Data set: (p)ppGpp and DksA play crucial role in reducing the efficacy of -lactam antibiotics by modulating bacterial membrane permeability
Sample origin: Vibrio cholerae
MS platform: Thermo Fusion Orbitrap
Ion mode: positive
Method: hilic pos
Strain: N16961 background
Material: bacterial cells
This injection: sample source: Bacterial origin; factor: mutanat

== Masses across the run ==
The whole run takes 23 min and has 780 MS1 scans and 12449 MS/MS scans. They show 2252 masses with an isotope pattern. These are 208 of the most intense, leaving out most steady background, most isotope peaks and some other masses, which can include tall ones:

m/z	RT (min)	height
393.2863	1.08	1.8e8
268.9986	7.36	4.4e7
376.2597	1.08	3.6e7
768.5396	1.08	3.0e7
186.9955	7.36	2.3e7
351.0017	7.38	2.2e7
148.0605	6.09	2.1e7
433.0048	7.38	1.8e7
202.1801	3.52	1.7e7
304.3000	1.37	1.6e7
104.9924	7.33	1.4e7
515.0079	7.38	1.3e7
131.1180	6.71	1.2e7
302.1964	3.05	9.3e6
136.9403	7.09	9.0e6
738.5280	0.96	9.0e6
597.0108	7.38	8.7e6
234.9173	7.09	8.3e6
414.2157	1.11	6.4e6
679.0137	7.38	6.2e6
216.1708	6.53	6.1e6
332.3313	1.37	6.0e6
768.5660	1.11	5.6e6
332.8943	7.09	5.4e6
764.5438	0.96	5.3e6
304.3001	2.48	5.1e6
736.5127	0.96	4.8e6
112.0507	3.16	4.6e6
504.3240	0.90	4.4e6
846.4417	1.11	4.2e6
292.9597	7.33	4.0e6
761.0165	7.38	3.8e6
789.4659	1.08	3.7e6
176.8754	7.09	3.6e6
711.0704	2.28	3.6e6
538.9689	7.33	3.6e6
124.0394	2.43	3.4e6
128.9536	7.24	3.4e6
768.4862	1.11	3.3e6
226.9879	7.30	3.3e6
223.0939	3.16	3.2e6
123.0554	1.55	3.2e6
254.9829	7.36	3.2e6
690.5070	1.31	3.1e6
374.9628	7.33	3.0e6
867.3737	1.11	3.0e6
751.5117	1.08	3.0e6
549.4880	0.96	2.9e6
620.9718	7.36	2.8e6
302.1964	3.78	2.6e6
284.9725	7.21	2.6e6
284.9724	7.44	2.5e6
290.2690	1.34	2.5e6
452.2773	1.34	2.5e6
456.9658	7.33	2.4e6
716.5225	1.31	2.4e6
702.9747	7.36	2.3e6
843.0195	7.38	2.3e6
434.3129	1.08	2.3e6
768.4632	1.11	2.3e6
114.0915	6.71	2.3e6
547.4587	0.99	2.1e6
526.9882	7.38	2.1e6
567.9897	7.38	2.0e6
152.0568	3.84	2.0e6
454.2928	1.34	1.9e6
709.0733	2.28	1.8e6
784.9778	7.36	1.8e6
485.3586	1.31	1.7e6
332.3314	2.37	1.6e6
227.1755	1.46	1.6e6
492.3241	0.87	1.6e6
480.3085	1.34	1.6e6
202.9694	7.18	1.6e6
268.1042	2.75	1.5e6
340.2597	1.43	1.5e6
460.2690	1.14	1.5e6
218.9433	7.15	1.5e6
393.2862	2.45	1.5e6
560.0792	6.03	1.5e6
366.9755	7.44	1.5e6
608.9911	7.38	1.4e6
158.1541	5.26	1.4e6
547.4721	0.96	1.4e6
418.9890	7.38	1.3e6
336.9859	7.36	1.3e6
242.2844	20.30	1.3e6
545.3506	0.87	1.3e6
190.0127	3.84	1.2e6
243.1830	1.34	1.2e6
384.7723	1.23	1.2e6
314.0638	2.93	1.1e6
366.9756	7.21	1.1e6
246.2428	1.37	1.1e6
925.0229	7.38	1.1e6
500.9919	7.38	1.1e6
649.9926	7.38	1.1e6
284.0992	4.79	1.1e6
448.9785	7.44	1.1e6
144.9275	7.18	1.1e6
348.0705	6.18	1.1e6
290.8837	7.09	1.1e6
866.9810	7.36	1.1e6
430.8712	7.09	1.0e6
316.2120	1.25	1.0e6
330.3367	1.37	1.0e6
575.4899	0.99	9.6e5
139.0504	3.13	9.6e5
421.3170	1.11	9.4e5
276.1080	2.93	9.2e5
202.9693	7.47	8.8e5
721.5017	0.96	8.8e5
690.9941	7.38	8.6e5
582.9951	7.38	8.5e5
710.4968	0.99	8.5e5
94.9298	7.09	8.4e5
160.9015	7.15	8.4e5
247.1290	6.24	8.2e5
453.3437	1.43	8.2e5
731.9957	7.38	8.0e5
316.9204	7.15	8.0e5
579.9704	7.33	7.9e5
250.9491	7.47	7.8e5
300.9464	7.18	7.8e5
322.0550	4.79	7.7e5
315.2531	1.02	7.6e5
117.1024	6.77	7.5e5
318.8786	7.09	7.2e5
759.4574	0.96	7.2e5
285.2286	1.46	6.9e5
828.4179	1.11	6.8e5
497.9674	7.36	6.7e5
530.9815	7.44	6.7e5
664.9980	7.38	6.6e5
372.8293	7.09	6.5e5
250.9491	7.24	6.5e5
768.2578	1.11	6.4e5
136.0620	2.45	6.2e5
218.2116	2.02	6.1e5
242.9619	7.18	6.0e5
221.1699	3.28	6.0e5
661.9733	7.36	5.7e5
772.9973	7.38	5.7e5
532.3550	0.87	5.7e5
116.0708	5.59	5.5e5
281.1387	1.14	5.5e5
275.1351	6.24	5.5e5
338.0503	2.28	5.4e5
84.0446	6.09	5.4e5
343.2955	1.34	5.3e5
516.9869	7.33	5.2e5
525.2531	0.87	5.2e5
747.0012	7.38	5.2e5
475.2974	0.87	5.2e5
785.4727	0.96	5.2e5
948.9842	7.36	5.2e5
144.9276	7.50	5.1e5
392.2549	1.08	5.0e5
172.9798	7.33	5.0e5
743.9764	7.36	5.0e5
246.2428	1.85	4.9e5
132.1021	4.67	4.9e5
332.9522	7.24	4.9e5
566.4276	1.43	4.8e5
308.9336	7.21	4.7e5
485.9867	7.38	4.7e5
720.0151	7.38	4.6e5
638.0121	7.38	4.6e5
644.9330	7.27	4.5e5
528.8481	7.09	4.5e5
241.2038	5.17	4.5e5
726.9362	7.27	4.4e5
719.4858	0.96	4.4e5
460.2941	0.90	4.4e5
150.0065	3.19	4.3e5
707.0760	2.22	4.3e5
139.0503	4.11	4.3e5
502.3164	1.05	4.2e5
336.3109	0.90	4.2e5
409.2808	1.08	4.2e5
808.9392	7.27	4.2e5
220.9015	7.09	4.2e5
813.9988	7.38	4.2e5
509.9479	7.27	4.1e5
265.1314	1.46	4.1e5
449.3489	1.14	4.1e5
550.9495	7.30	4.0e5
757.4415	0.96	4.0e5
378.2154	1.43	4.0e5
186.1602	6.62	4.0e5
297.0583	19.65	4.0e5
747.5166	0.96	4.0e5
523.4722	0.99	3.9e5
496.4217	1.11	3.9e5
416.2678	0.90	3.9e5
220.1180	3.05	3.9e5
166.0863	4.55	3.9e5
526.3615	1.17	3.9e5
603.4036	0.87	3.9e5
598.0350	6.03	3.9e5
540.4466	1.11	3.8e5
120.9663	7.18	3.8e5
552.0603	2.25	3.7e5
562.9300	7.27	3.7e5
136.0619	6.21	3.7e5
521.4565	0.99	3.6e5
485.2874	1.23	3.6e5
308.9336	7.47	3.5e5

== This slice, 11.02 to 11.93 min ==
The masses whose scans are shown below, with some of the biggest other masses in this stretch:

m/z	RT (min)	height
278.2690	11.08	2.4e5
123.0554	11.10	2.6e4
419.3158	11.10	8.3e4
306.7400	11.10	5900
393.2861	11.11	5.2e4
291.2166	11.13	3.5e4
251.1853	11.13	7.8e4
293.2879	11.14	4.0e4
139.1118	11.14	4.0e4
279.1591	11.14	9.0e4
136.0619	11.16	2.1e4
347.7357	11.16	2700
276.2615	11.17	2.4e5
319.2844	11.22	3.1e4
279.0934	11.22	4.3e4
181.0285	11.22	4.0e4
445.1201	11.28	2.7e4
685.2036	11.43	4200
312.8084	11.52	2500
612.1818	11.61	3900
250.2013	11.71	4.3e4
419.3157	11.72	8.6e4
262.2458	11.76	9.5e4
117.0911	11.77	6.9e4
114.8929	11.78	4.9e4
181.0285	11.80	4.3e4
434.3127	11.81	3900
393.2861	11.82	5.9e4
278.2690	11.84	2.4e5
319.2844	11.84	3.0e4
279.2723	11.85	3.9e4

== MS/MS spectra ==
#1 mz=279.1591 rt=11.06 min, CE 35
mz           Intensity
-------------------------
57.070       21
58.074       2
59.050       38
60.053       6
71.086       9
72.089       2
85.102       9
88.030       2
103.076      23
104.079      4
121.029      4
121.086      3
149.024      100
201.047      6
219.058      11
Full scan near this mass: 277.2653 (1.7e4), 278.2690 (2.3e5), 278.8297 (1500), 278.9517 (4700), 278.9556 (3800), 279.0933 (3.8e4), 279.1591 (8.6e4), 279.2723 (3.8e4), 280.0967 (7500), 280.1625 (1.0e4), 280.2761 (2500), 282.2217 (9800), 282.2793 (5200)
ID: C16H23O4+; most likely C16H22O4 as [M+H]+. No structure assigned. Confidence 0.78. Likely class: Benzene and substituted derivatives. The spectrum may be mixed.
Peaks:
57.070 = C4H9+
59.050 = C3H7O+
71.086 = C5H11+
85.102 = C6H13+ (C10H10O4 lost)
103.076 = C5H11O2+ (C11H12O2 lost)
121.029 = C7H5O2+ (C9H18O2 lost)
149.024 = C8H5O3+ (C8H18O lost)

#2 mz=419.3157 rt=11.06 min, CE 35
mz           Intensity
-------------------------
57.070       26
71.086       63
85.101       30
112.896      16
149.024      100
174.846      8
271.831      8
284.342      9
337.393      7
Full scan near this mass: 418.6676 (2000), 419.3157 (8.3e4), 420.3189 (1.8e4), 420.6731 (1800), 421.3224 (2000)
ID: Formula candidates: C26H43O4+, score 0.78. Assuming C26H43O4+: fragments: 149.024 C8H5O3+, 85.101 C6H13+, 71.086 C5H11+, 57.070 C4H9+. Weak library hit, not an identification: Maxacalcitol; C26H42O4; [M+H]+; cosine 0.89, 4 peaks.

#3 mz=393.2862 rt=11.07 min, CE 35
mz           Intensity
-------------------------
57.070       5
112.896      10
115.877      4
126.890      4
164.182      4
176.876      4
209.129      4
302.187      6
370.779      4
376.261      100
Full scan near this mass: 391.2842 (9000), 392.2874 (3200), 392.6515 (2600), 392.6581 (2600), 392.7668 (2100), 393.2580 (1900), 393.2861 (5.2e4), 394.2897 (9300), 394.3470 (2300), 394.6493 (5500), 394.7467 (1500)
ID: Tentative composition C21H37N4O3+. A better scan would help confirm this. Confidence 0.79.
Peaks:
57.070 = C4H9+
209.129 = C11H17N2O2+ (C10H20N2O lost)
376.261 = C21H34N3O3+ (NH3 lost)

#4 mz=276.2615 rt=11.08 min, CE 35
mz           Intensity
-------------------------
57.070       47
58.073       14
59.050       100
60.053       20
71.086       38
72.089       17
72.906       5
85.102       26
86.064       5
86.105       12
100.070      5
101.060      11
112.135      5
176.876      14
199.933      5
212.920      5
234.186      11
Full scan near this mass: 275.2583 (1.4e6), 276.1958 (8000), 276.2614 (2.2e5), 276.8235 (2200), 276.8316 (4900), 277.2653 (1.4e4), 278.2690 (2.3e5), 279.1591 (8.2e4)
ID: C16H35O3+; most likely C16H34O3 as [M+H]+. No structure assigned. What was isolated is the M+1 isotope of that ion. Confidence 0.92.

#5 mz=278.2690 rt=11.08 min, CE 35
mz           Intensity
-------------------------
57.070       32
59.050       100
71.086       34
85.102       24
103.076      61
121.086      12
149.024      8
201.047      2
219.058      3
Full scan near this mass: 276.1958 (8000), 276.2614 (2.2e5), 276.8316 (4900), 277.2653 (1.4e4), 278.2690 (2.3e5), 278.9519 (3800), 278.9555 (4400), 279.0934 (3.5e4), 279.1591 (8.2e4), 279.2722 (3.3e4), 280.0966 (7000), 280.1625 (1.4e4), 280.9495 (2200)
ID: [M+NH4]+ of C15H32O3; a weak lead is 1-[2-(2-methoxyethoxy)ethoxy]decane, CCCCCCCCCCOCCOCCOC or something close to it. Confidence 0.52. Likely class: Organooxygen compounds.
Peaks:
57.070 = C4H9+
59.050 = C3H7O+
71.086 = C5H11+
85.102 = C6H13+
103.076 = C5H11O2+
121.086 = C5H13O3+ (C10H23N lost)

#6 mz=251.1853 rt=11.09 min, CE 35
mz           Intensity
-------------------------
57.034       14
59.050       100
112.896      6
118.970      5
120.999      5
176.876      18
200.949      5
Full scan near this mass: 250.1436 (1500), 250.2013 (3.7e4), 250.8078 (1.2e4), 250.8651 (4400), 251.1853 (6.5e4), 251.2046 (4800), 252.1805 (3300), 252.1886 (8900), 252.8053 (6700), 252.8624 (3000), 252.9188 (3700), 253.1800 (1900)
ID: [M+H]+ of C12H26O5; best candidate, uncertain: Tetrapropylene glycol, CC(O)COC(C)COC(C)COC(C)CO. Confidence 0.52. Likely class: Organooxygen compounds.
Structure candidates for C12H26O5 [M+H]+, most likely first:
Tetrapropylene glycol, CC(O)COC(C)COC(C)COC(C)CO (0.52)
CC(O)COC(C)COCC(C)OCC(C)O (0.06)
1-[2-[2-(2-hydroxypropoxy)propoxy]propoxy]propan-2-ol, CC(O)COCC(C)OCC(C)OCC(C)O (0.05)
CC(O)COCC(C)OC(C)COCC(C)O (0.05)
3-[3-[3-(3-hydroxypropoxy)propoxy]propoxy]propan-1-ol, OCCCOCCCOCCCOCCCO (0.05)
not listed (0.27)
Peaks:
57.034 = C3H5O+
59.050 = C3H7O+ (C9H20O4 lost)

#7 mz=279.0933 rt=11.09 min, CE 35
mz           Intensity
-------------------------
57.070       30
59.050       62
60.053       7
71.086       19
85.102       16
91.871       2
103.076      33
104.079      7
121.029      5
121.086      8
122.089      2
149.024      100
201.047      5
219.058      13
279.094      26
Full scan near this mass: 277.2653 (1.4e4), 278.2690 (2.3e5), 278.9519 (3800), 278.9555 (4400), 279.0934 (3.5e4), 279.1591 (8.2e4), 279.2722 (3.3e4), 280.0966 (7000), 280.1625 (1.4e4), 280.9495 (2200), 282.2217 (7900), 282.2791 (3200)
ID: Tentative composition C18H16OP+. The spectrum may be mixed.

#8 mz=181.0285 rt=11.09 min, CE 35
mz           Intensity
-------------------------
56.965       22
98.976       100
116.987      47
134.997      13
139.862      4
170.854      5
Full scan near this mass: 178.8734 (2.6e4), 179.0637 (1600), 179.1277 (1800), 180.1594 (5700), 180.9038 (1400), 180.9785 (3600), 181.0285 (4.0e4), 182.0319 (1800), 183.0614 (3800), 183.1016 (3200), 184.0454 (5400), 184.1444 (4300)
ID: Likely inorganic or metal-containing ion. Confidence 0.80.

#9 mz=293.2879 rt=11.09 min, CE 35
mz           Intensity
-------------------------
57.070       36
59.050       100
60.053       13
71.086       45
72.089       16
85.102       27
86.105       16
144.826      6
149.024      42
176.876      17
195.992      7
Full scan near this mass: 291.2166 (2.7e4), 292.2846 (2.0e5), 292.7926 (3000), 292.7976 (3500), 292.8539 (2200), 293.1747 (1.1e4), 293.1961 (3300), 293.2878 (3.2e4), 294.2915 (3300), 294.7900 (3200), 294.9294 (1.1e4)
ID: C16H38NO3+; most likely C16H34O3 as [M+NH4]+. No structure assigned. What was isolated is the M+1 isotope of that ion. Confidence 0.89.

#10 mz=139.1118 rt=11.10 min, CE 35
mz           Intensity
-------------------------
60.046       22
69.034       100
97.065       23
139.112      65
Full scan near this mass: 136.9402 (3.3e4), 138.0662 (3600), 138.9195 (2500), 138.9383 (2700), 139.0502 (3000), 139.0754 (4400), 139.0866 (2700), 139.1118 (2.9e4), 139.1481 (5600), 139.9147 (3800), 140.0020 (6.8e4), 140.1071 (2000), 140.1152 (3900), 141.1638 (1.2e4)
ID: C9H15O+; most likely C9H14O as [M+H]+. No structure assigned. Confidence 0.71.
Structure candidates for C9H14O [M+H]+, most likely first:
Isophorone, CC1=CC(=O)CC(C)(C)C1 (0.42)
6-methylideneoct-1-en-4-one, C=CCC(=O)CC(=C)CC (0.04)
not listed (0.54)
Peaks:
69.034 = C4H5O+ (C5H10 lost)
97.065 = C6H9O+ (C3H6 lost)
139.112 = C9H15O+ precursor

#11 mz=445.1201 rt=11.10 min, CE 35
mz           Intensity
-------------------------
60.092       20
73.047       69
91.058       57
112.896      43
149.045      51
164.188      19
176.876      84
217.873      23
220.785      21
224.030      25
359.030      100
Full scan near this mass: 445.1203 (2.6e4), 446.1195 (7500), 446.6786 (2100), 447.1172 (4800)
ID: Likely siloxane background ion. Confidence 0.95.

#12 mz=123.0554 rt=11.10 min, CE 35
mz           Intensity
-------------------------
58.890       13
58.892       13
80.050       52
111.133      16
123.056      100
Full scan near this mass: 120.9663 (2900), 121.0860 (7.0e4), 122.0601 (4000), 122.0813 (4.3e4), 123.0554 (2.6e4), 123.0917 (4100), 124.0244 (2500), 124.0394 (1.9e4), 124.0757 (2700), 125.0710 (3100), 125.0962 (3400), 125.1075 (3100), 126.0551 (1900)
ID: C6H7N2O+; most likely C6H6N2O as [M+H]+. No structure assigned. Confidence 0.85.
Structure candidates for C6H6N2O [M+H]+, most likely first:
Nicotinamide, NC(=O)c1cccnc1 (0.48)
Isonicotinamide, NC(=O)c1ccncc1 (0.18)
4H-pyrrolo[1,2-e][1,2,5]oxadiazine, C1=NOc2cccn2C1 (0.16)
not listed (0.18)
Peaks:
80.050 = C5H6N+ (HNCO lost)
123.056 = C6H7N2O+ precursor

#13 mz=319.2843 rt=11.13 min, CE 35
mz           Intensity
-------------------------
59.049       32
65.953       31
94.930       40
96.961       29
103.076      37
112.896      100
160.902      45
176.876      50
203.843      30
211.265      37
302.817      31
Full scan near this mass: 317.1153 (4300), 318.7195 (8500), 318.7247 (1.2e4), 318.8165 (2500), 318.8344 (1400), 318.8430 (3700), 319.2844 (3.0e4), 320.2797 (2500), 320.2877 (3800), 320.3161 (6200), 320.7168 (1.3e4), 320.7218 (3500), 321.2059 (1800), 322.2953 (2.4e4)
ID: Tentative composition C18H39O4+. This ion alone may not settle the call. Much of the strong signal is not assigned to this ion.

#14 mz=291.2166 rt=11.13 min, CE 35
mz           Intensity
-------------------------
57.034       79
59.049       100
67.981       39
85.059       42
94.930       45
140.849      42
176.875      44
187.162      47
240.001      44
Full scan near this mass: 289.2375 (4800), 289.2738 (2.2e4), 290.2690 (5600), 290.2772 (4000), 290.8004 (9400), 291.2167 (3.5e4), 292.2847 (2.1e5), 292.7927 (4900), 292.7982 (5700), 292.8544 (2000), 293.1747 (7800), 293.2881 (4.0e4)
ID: Tentative composition C15H31O5+. Much of the strong signal is not assigned to this ion.

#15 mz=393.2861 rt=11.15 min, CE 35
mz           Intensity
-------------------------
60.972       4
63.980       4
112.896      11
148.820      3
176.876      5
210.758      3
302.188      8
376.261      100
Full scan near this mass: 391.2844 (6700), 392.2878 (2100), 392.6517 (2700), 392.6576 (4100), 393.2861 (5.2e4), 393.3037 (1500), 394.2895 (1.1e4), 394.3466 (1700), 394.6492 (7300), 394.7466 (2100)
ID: Tentative composition C21H37N4O3+. A better scan would help confirm this. Confidence 0.79.
Peaks:
376.261 = C21H34N3O3+ (NH3 lost)

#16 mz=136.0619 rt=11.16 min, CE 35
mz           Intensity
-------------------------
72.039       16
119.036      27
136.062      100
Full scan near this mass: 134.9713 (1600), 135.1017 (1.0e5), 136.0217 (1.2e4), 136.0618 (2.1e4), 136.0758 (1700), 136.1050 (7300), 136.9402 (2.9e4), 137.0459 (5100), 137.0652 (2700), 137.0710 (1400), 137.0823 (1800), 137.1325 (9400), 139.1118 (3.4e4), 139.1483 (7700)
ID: Composition C5H6N5+; not identified further. A better scan would help confirm this. Confidence 0.98.
Peaks:
119.036 = C5H3N4+ (NH3 lost)
136.062 = C5H6N5+ precursor

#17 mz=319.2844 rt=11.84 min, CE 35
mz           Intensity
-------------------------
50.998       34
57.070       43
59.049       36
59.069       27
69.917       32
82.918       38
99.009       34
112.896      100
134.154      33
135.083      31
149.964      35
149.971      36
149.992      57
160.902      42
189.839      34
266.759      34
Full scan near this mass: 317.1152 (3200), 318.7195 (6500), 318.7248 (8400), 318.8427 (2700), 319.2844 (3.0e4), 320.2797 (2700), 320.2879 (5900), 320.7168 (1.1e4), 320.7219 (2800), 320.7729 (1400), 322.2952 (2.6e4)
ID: Tentative composition C18H39O4+. This ion alone may not settle the call. Much of the strong signal is not assigned to this ion.

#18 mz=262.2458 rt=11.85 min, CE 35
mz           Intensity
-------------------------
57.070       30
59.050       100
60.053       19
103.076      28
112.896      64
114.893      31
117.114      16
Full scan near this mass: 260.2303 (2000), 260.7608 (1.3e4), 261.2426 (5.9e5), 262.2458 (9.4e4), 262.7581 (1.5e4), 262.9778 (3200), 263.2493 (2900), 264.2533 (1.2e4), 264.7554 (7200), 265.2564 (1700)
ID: C15H33O3+; most likely C15H32O3 as [M+H]+. No structure assigned. Confidence 0.89. Likely class: Organooxygen compounds. What was isolated is the M+1 isotope of that ion.

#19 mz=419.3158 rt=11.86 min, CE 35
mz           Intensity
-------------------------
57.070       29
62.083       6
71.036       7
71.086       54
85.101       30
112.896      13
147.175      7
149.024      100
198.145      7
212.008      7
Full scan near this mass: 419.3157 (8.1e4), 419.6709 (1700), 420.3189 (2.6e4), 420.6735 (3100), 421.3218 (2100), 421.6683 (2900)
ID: Formula candidates: C26H43O4+, score 0.74. If right, neutral C26H42O4, [M+H]+. Assuming C26H43O4+: fragments: 149.024 C8H5O3+, 85.101 C6H13+, 71.086 C5H11+, 57.070 C4H9+. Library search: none.

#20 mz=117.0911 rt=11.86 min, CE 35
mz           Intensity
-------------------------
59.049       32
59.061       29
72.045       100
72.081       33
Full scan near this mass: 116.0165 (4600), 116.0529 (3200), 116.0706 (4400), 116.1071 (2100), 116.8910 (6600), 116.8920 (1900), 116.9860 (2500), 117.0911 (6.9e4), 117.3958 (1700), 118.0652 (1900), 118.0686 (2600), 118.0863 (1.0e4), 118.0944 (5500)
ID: C6H13O2+; most likely C6H12O2 as [M+H]+. No structure assigned. Much of the strong signal is not assigned to this ion.

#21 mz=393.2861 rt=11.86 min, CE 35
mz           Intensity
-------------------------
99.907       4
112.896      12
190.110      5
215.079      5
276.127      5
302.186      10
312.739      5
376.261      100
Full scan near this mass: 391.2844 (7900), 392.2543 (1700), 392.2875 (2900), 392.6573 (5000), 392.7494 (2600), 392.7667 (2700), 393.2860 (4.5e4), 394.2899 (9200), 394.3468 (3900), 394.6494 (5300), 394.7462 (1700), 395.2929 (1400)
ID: [M+NH4]+ of C21H33N3O3; best candidate, uncertain: CC(C)(C)C(=O)Nc1cc(NC(=O)C(C)(C)C)cc(NC(=O)C(C)(C)C)c1. Confidence 0.55. Likely class: Benzene and substituted derivatives. A better scan would help confirm this.
Structure candidates for C21H33N3O3 [M+NH4]+, most likely first:
CC(C)(C)C(=O)Nc1cc(NC(=O)C(C)(C)C)cc(NC(=O)C(C)(C)C)c1 (0.55)
not listed (0.45)
Peaks:
376.261 = C21H34N3O3+ (NH3 lost)

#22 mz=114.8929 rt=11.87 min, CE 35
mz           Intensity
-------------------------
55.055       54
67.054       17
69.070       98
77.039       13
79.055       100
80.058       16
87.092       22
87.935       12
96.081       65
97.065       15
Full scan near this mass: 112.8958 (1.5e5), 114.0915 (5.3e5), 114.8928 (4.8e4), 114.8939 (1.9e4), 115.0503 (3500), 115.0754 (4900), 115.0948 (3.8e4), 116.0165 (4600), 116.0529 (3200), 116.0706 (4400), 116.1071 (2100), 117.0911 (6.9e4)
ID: No formula scored well. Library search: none. The spectrum may be mixed.

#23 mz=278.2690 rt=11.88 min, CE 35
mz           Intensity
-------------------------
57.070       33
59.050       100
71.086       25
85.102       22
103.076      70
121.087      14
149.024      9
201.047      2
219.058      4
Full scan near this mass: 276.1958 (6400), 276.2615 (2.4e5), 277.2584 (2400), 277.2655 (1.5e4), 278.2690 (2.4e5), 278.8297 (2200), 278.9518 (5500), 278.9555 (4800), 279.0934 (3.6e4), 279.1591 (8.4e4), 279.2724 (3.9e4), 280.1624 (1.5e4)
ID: [M+NH4]+ of C15H32O3; a weak lead is 1-[2-(2-methoxyethoxy)ethoxy]decane, CCCCCCCCCCOCCOCCOC or something close to it. Confidence 0.52. Likely class: Organooxygen compounds.
Peaks:
57.070 = C4H9+
59.050 = C3H7O+
71.086 = C5H11+
85.102 = C6H13+
103.076 = C5H11O2+
121.087 = C5H13O3+ (C10H23N lost)

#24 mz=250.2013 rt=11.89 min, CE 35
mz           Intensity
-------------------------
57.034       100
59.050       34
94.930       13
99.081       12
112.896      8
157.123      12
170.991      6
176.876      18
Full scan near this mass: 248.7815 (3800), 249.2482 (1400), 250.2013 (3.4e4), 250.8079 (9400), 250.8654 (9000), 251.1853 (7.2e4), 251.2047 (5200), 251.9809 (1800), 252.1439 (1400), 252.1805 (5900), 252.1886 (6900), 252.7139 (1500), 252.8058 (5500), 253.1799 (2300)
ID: Tentative composition C12H28NO4+. Confidence 0.67.
Structure candidates for C12H24O4 [M+NH4]+, most likely first:
C=CCOCC(C)OCC(C)OCC(C)O (0.31)
2-[2-(2-prop-2-enoxypropoxy)propoxy]propan-1-ol, C=CCOC(C)COC(C)COC(C)CO (0.05)
not listed (0.64)
Peaks:
57.034 = C3H5O+
59.050 = C3H7O+ (C9H21NO3 lost)
99.081 = C6H11O+
157.123 = C9H17O2+

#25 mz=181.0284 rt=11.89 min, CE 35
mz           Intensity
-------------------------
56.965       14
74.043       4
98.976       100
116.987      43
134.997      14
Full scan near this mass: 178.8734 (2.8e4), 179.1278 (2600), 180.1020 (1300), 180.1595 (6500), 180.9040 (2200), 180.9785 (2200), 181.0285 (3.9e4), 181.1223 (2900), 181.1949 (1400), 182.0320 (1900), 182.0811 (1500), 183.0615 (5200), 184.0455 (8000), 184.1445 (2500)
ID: Likely inorganic or metal-containing ion. Confidence 0.80.

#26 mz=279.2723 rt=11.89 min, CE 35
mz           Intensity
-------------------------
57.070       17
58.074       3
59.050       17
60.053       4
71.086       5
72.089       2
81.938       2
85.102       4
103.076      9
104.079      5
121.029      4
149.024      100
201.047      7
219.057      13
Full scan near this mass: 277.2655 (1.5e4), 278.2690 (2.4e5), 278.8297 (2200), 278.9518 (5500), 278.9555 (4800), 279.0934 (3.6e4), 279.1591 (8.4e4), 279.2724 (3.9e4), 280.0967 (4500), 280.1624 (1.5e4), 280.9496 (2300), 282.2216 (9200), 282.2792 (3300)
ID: Composition C15H36NO3+; not identified further. What was isolated is the M+1 isotope of that ion. The spectrum may be mixed.

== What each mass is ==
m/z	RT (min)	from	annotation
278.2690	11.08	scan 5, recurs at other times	tentatively 1-[2-(2-methoxyethoxy)ethoxy]decane or an isomer, C15H32O3 [M+NH4]+, usually a lab contaminant (perhaps background, or a peak's tail)
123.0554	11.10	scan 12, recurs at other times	probably C6H6N2O [M+H]+ (perhaps background, or a peak's tail)
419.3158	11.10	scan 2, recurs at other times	unknown (perhaps background, or a peak's tail)
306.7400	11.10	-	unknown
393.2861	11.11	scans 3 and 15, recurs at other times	tentatively C21H37N4O3+ (perhaps background, or a peak's tail)
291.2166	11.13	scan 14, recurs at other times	tentatively C15H31O5+ (the spectrum may be mixed) (perhaps background, or a peak's tail)
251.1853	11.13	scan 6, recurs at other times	tentatively Tetrapropylene glycol, C12H26O5 [M+H]+, usually a lab contaminant (perhaps background, or a peak's tail)
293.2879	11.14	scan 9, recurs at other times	perhaps an isotope peak of C16H38NO3+ (perhaps background, or a peak's tail)
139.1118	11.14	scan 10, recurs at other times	probably C9H14O [M+H]+ (perhaps background, or a peak's tail)
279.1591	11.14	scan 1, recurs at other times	probably C16H22O4 [M+H]+ (the spectrum may be mixed) (perhaps background, or a peak's tail)
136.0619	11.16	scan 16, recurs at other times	probably C5H6N5+ (perhaps background, or a peak's tail)
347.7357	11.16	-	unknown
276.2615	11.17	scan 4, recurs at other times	perhaps an isotope peak of C16H35O3+ (perhaps background, or a peak's tail)
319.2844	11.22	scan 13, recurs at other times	tentatively C18H39O4+ (the spectrum may be mixed) (perhaps background, or a peak's tail)
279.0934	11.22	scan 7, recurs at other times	tentatively C18H16OP+ (the spectrum may be mixed) (perhaps background, or a peak's tail)
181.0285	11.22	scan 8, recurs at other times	probably an inorganic or metal-containing ion (perhaps background, or a peak's tail)
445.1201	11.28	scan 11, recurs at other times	probably a siloxane background ion (perhaps background, or a peak's tail)
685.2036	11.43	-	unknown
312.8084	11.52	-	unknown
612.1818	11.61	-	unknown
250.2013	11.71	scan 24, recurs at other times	tentatively C12H28NO4+ (perhaps background, or a peak's tail)
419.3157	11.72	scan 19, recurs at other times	unknown (perhaps background, or a peak's tail)
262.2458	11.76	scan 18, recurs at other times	perhaps an isotope peak of C15H33O3+ (perhaps background, or a peak's tail)
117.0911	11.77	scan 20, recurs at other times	probably C6H12O2 [M+H]+ (the spectrum may be mixed) (perhaps background, or a peak's tail)
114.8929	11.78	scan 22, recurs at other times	unknown (perhaps background, or a peak's tail)
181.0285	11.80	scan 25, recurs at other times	probably an inorganic or metal-containing ion (perhaps background, or a peak's tail)
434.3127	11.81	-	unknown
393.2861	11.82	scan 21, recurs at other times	tentatively CC(C)(C)C(=O)Nc1cc(NC(=O)C(C)(C)C)cc(NC(=O)C(C)(C)C)c1, C21H33N3O3 [M+NH4]+, usually a lab contaminant (perhaps background, or a peak's tail)
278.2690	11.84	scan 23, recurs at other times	tentatively 1-[2-(2-methoxyethoxy)ethoxy]decane or an isomer, C15H32O3 [M+NH4]+, usually a lab contaminant (perhaps background, or a peak's tail)
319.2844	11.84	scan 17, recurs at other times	tentatively C18H39O4+ (the spectrum may be mixed) (perhaps background, or a peak's tail)
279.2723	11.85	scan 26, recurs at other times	perhaps an isotope peak of C15H36NO3+ (perhaps background, or a peak's tail)